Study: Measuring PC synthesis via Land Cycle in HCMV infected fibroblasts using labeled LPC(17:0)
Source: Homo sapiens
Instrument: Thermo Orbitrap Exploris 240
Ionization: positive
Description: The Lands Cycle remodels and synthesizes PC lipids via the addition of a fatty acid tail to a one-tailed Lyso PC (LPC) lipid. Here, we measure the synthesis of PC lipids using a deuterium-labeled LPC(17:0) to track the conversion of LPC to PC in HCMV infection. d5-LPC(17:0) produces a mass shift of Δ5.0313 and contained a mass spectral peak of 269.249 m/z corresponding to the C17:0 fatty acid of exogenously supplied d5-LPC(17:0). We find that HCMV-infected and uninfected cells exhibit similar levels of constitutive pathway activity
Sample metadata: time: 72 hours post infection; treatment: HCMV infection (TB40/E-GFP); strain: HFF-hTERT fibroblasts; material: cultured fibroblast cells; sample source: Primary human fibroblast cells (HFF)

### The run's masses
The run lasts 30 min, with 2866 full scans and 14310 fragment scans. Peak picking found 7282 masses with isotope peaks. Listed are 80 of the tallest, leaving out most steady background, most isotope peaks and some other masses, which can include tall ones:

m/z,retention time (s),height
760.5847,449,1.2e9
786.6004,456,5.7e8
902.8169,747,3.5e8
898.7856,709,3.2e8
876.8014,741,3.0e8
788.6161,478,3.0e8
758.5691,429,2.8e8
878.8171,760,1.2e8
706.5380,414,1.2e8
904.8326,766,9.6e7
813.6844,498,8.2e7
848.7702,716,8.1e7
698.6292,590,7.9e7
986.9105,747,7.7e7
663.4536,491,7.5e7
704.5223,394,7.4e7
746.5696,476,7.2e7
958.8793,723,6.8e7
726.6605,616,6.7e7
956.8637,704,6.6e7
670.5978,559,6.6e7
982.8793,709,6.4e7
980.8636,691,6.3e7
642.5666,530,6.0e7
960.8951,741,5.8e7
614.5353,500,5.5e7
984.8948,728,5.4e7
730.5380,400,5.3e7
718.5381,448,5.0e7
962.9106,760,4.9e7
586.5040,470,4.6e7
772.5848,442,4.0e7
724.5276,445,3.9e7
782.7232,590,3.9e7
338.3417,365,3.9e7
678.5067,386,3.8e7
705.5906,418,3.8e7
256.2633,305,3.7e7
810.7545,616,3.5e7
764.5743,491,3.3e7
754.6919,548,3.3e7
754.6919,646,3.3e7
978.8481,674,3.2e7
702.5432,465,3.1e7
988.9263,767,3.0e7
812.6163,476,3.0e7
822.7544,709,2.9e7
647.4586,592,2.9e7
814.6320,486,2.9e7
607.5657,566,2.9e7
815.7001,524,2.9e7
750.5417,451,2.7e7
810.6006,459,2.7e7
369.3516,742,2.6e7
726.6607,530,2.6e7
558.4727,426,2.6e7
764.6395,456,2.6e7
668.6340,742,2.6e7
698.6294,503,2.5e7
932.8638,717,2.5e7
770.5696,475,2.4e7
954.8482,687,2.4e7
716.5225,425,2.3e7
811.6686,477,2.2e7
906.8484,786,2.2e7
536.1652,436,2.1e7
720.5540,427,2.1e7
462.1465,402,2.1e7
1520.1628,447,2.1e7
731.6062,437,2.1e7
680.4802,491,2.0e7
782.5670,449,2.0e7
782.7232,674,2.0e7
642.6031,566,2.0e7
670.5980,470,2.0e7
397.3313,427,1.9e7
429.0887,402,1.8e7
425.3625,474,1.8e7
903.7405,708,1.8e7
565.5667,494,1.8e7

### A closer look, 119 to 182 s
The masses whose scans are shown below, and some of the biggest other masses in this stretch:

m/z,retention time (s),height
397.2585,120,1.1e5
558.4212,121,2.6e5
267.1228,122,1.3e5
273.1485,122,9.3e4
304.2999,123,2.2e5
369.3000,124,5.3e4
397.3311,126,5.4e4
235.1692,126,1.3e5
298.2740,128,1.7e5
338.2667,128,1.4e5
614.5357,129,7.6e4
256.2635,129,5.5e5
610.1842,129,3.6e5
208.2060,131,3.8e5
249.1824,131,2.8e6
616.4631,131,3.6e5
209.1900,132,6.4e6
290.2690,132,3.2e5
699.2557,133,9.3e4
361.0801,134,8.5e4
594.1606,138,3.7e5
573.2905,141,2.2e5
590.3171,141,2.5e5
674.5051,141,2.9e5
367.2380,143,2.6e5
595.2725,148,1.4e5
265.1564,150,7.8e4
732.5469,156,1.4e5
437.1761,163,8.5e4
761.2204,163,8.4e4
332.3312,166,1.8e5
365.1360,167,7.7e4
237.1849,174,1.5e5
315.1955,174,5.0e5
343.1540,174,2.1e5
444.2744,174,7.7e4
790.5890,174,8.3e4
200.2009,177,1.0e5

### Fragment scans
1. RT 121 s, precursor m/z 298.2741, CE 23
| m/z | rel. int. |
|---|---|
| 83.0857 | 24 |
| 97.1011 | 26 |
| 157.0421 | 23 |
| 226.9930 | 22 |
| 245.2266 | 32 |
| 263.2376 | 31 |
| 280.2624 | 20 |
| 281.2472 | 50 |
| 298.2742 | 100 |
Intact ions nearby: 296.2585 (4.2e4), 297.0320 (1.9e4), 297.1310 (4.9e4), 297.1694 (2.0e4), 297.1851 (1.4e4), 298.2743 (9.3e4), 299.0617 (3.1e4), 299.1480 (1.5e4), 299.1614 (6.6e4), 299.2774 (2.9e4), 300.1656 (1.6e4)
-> Composition C18H36NO2+; not identified further. Estimated probability 1.00.
Peak formulas, by exact mass:
  83.0857 = C6H11+
  97.1011 = C7H13+
  245.2266 = C18H29+ loss of 2 H2O + NH3
  263.2376 = C18H31O+ loss of H2O + NH3
  280.2624 = C18H34NO+ loss of H2O
  281.2472 = C18H33O2+ loss of NH3
  298.2742 = precursor

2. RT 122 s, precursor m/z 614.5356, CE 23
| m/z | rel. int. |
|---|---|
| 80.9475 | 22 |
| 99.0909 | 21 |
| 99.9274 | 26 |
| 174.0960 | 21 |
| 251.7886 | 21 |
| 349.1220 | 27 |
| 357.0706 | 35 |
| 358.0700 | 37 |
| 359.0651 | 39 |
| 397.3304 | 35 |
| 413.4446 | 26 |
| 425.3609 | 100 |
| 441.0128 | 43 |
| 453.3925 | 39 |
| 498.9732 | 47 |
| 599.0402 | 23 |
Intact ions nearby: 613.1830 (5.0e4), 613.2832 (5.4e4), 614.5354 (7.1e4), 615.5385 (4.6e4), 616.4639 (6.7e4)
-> Ion formula probably C36H72NO6+. Much of the strong signal is not assigned to this ion.

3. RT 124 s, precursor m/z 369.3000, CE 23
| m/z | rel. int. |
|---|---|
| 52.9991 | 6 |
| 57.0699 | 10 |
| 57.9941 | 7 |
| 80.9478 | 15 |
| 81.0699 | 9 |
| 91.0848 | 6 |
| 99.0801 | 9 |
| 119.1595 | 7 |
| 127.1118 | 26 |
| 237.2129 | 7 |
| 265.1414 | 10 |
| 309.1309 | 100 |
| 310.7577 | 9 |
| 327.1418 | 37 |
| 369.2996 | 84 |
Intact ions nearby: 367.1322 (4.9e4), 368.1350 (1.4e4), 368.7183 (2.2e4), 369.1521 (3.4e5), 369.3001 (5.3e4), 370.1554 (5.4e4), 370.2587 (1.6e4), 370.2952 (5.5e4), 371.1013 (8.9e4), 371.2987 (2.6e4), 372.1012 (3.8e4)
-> Ion formula probably C22H41O4+. Possibly formed in the source. The spectrum may be mixed.

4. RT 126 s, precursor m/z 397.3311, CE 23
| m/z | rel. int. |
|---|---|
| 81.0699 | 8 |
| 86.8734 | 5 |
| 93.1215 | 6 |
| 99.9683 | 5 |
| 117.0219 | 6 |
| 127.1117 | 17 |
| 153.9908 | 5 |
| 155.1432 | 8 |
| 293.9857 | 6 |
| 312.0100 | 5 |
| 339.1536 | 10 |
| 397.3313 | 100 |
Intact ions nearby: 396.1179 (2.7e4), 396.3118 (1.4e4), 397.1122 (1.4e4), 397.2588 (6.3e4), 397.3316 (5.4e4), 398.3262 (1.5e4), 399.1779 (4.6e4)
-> Ion formula probably C24H45O4+. Possibly formed in the source. The spectrum may be mixed.

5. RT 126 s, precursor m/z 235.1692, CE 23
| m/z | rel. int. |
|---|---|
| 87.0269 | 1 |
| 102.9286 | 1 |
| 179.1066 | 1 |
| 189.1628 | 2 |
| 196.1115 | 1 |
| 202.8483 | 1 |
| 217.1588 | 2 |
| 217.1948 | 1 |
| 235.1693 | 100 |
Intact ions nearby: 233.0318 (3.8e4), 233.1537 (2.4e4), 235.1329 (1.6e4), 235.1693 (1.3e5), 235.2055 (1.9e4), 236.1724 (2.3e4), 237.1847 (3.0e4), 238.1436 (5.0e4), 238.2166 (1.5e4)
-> Composition C15H23O2+; not identified further.

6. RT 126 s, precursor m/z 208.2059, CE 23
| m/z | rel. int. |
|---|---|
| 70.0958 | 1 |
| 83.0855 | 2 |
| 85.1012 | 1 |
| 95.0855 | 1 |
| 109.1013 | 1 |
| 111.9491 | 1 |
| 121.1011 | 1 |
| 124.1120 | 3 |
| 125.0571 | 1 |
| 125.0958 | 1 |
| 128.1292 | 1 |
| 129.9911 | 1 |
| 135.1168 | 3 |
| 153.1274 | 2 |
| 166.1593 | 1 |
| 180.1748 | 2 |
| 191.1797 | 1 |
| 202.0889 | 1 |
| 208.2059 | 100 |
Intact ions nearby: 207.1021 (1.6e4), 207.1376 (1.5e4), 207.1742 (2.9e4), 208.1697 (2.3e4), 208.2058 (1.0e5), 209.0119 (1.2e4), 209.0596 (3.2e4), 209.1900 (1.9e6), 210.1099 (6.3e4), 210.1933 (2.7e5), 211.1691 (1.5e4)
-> C14H26N+; most likely C14H25N as [M+H]+. No structure assigned. Estimated probability 0.82.
Chance of each structure for C14H25N [M+H]+:
  0.10 tetradec-7-enenitrile, CCCCCCC=CCCCCCC#N
  0.90 other
Peak formulas, by exact mass:
  83.0855 = C6H11+
  85.1012 = C6H13+
  95.0855 = C7H11+
  109.1013 = C8H13+ loss of C6H13N
  121.1011 = C9H13+ loss of C5H13N
  124.1120 = C8H14N+ loss of C6H12
  135.1168 = C10H15+ loss of C4H11N
  166.1593 = C11H20N+ loss of C3H6
  180.1748 = C12H22N+ loss of C2H4
  191.1797 = C14H23+ loss of NH3
  208.2059 = precursor

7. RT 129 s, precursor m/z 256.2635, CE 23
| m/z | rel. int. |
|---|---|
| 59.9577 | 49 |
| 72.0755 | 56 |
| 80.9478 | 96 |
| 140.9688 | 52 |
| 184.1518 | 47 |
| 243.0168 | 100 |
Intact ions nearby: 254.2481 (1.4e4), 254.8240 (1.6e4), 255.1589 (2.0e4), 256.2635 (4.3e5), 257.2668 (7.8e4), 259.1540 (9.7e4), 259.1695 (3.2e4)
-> Ion formula probably C16H34NO+. Much of the strong signal is not assigned to this ion.

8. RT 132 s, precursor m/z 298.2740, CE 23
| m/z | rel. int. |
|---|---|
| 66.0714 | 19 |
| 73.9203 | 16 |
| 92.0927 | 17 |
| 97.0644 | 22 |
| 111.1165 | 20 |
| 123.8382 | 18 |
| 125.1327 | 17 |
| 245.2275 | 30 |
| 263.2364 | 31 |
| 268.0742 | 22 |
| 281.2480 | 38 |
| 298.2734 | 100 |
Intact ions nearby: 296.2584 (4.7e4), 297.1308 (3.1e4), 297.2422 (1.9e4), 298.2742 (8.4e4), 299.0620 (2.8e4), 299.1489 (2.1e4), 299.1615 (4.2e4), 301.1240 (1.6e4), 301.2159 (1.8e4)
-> Composition C18H36NO2+; not identified further. Estimated probability 1.00.
Peak formulas, by exact mass:
  97.0644 = C6H9O+
  111.1165 = C8H15+
  125.1327 = C9H17+
  263.2364 = C18H31O+ loss of H2O + NH3
  281.2480 = C18H33O2+ loss of NH3
  298.2734 = precursor

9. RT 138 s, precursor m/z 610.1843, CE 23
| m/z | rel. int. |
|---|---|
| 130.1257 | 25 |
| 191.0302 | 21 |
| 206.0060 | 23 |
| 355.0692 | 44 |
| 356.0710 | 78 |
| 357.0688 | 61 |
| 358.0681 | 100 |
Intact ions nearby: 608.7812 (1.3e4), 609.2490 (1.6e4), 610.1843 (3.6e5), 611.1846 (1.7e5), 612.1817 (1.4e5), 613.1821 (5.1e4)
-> Likely siloxane background ion. A better scan would help confirm this. Estimated probability 0.93.

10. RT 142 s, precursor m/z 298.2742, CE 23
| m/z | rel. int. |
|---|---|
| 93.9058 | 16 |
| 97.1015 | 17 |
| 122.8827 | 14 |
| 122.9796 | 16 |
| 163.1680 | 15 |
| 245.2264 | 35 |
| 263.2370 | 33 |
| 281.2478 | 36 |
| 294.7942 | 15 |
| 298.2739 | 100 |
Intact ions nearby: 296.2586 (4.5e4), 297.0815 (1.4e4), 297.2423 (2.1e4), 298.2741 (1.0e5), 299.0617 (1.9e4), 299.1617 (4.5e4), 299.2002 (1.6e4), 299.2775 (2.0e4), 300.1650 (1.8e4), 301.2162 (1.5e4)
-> Composition C18H36NO2+; not identified further. Estimated probability 1.00.
Chance of each structure for C18H32O2 [M+NH4]+:
  0.11 5-(Tetradec-5-en-1-yl)oxolan-2-one, CCCCCCCCC=CCCCCC1CCC(=O)O1
  0.06 6-[(Z)-tridec-4-enyl]oxan-2-one, CCCCCCCCC=CCCCC1CCCC(=O)O1
  0.04 3-methylidene-5-tridecyloxolan-2-one, C=C1CC(CCCCCCCCCCCCC)OC1=O
  0.79 other
Peak formulas, by exact mass:
  97.1015 = C7H13+
  245.2264 = C18H29+ loss of 2 H2O + NH3
  263.2370 = C18H31O+ loss of H2O + NH3
  281.2478 = C18H33O2+ loss of NH3
  298.2739 = precursor

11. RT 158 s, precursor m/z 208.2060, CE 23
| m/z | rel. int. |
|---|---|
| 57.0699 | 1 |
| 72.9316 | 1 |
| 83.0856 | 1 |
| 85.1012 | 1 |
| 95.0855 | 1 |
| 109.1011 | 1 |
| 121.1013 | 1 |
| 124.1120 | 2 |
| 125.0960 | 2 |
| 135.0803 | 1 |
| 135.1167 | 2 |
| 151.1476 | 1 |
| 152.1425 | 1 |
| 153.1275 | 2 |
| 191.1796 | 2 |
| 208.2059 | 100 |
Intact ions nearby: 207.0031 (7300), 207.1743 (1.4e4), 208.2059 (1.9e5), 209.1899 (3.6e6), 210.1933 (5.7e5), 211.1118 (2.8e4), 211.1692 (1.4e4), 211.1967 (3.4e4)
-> C14H26N+; most likely C14H25N as [M+H]+. No structure assigned. Estimated probability 0.86.
Chance of each structure for C14H25N [M+H]+:
  0.10 tetradec-7-enenitrile, CCCCCCC=CCCCCCC#N
  0.90 other
Peak formulas, by exact mass:
  57.0699 = C4H9+
  83.0856 = C6H11+
  85.1012 = C6H13+
  95.0855 = C7H11+
  109.1011 = C8H13+ loss of C6H13N
  121.1013 = C9H13+ loss of C5H13N
  124.1120 = C8H14N+ loss of C6H12
  135.1167 = C10H15+ loss of C4H11N
  151.1476 = C11H19+ loss of C3H7N
  152.1425 = C10H18N+ loss of C4H8
  191.1796 = C14H23+ loss of NH3
  208.2059 = precursor

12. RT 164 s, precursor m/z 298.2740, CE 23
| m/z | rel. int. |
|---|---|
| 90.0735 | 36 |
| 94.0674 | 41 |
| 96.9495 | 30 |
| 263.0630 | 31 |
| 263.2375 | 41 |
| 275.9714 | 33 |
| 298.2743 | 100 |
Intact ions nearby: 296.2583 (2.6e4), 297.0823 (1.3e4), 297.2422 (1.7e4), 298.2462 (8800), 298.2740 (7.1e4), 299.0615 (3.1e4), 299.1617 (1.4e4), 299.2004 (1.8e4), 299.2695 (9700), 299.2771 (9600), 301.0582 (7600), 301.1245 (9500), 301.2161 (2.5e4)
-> Ion formula probably C18H36NO2+.

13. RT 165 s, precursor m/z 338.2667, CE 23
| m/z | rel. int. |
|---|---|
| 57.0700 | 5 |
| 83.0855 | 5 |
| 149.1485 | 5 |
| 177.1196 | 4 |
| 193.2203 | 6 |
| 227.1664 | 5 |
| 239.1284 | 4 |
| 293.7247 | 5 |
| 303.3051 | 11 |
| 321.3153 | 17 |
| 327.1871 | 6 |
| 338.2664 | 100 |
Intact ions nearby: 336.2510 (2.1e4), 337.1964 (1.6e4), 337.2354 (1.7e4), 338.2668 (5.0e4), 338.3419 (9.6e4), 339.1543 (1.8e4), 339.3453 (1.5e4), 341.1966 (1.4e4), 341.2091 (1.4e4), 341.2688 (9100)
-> Unknown. The spectrum may be mixed.

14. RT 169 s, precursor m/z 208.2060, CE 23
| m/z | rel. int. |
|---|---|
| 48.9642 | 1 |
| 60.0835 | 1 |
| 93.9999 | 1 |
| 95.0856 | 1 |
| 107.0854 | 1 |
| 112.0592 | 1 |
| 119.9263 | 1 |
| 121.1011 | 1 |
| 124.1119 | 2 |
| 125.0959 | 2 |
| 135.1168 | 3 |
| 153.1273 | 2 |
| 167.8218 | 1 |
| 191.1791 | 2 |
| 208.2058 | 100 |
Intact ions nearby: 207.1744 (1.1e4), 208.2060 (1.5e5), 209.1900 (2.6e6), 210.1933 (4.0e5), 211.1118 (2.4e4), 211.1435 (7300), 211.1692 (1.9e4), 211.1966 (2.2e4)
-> Composition C14H26N+; not identified further. A better scan would help confirm this. Estimated probability 0.98.
Chance of each structure for C14H25N [M+H]+:
  0.39 Somantadine, CC(C)(N)CC12CC3CC(CC(C3)C1)C2
  0.61 other
Peak formulas, by exact mass:
  95.0856 = C7H11+
  107.0854 = C8H11+
  121.1011 = C9H13+ loss of C5H13N
  124.1119 = C8H14N+ loss of C6H12
  135.1168 = C10H15+ loss of C4H11N
  191.1791 = C14H23+ loss of NH3
  208.2058 = precursor

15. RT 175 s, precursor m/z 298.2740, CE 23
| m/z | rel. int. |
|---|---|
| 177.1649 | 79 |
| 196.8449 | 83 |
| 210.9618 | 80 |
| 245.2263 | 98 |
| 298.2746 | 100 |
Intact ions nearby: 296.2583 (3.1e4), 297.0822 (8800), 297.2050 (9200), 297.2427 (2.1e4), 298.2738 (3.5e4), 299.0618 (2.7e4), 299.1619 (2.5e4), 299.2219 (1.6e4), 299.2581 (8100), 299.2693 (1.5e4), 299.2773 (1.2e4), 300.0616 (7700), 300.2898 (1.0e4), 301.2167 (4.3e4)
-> Composition C18H36NO2+; not identified further. Much of the strong signal is not assigned to this ion.

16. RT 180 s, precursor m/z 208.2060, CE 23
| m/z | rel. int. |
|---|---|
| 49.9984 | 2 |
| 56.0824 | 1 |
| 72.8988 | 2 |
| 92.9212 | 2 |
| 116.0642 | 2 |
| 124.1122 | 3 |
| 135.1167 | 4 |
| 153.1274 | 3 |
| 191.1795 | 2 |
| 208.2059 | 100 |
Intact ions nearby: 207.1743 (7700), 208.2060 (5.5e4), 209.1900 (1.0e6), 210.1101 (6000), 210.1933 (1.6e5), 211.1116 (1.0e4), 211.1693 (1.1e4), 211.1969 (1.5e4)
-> [M+H]+ of C14H25N; best candidate, uncertain: Somantadine, CC(C)(N)CC12CC3CC(CC(C3)C1)C2.

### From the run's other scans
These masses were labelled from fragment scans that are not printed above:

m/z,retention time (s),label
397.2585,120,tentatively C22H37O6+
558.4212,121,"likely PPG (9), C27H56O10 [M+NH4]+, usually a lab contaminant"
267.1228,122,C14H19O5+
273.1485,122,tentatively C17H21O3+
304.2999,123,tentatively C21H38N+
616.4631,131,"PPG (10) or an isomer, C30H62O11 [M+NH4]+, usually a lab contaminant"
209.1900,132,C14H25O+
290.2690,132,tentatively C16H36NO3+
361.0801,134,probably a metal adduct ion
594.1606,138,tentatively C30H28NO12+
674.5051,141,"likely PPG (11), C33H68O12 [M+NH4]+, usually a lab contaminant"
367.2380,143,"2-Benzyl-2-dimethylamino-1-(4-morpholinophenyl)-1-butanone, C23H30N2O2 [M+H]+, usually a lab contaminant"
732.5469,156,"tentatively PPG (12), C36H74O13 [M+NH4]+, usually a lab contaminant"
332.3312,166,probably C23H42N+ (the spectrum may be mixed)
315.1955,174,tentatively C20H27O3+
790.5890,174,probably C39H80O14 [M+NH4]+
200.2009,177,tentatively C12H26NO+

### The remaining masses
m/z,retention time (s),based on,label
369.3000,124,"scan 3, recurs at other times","tentatively C22H41O4+ (the spectrum may be mixed) (perhaps background, or a peak's tail)"
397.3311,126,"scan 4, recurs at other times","tentatively C24H45O4+ (the spectrum may be mixed) (perhaps background, or a peak's tail)"
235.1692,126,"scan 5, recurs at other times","probably C15H23O2+ (perhaps background, or a peak's tail)"
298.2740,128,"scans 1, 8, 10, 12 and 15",C18H36NO2+
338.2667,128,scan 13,no label
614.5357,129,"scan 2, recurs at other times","tentatively C36H72NO6+ (the spectrum may be mixed) (perhaps background, or a peak's tail)"
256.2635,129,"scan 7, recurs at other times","tentatively C16H34NO+ (the spectrum may be mixed) (perhaps background, or a peak's tail)"
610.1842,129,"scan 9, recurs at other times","probably a siloxane background ion (perhaps background, or a peak's tail)"
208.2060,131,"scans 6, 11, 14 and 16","tentatively Somantadine, C14H25N [M+H]+"
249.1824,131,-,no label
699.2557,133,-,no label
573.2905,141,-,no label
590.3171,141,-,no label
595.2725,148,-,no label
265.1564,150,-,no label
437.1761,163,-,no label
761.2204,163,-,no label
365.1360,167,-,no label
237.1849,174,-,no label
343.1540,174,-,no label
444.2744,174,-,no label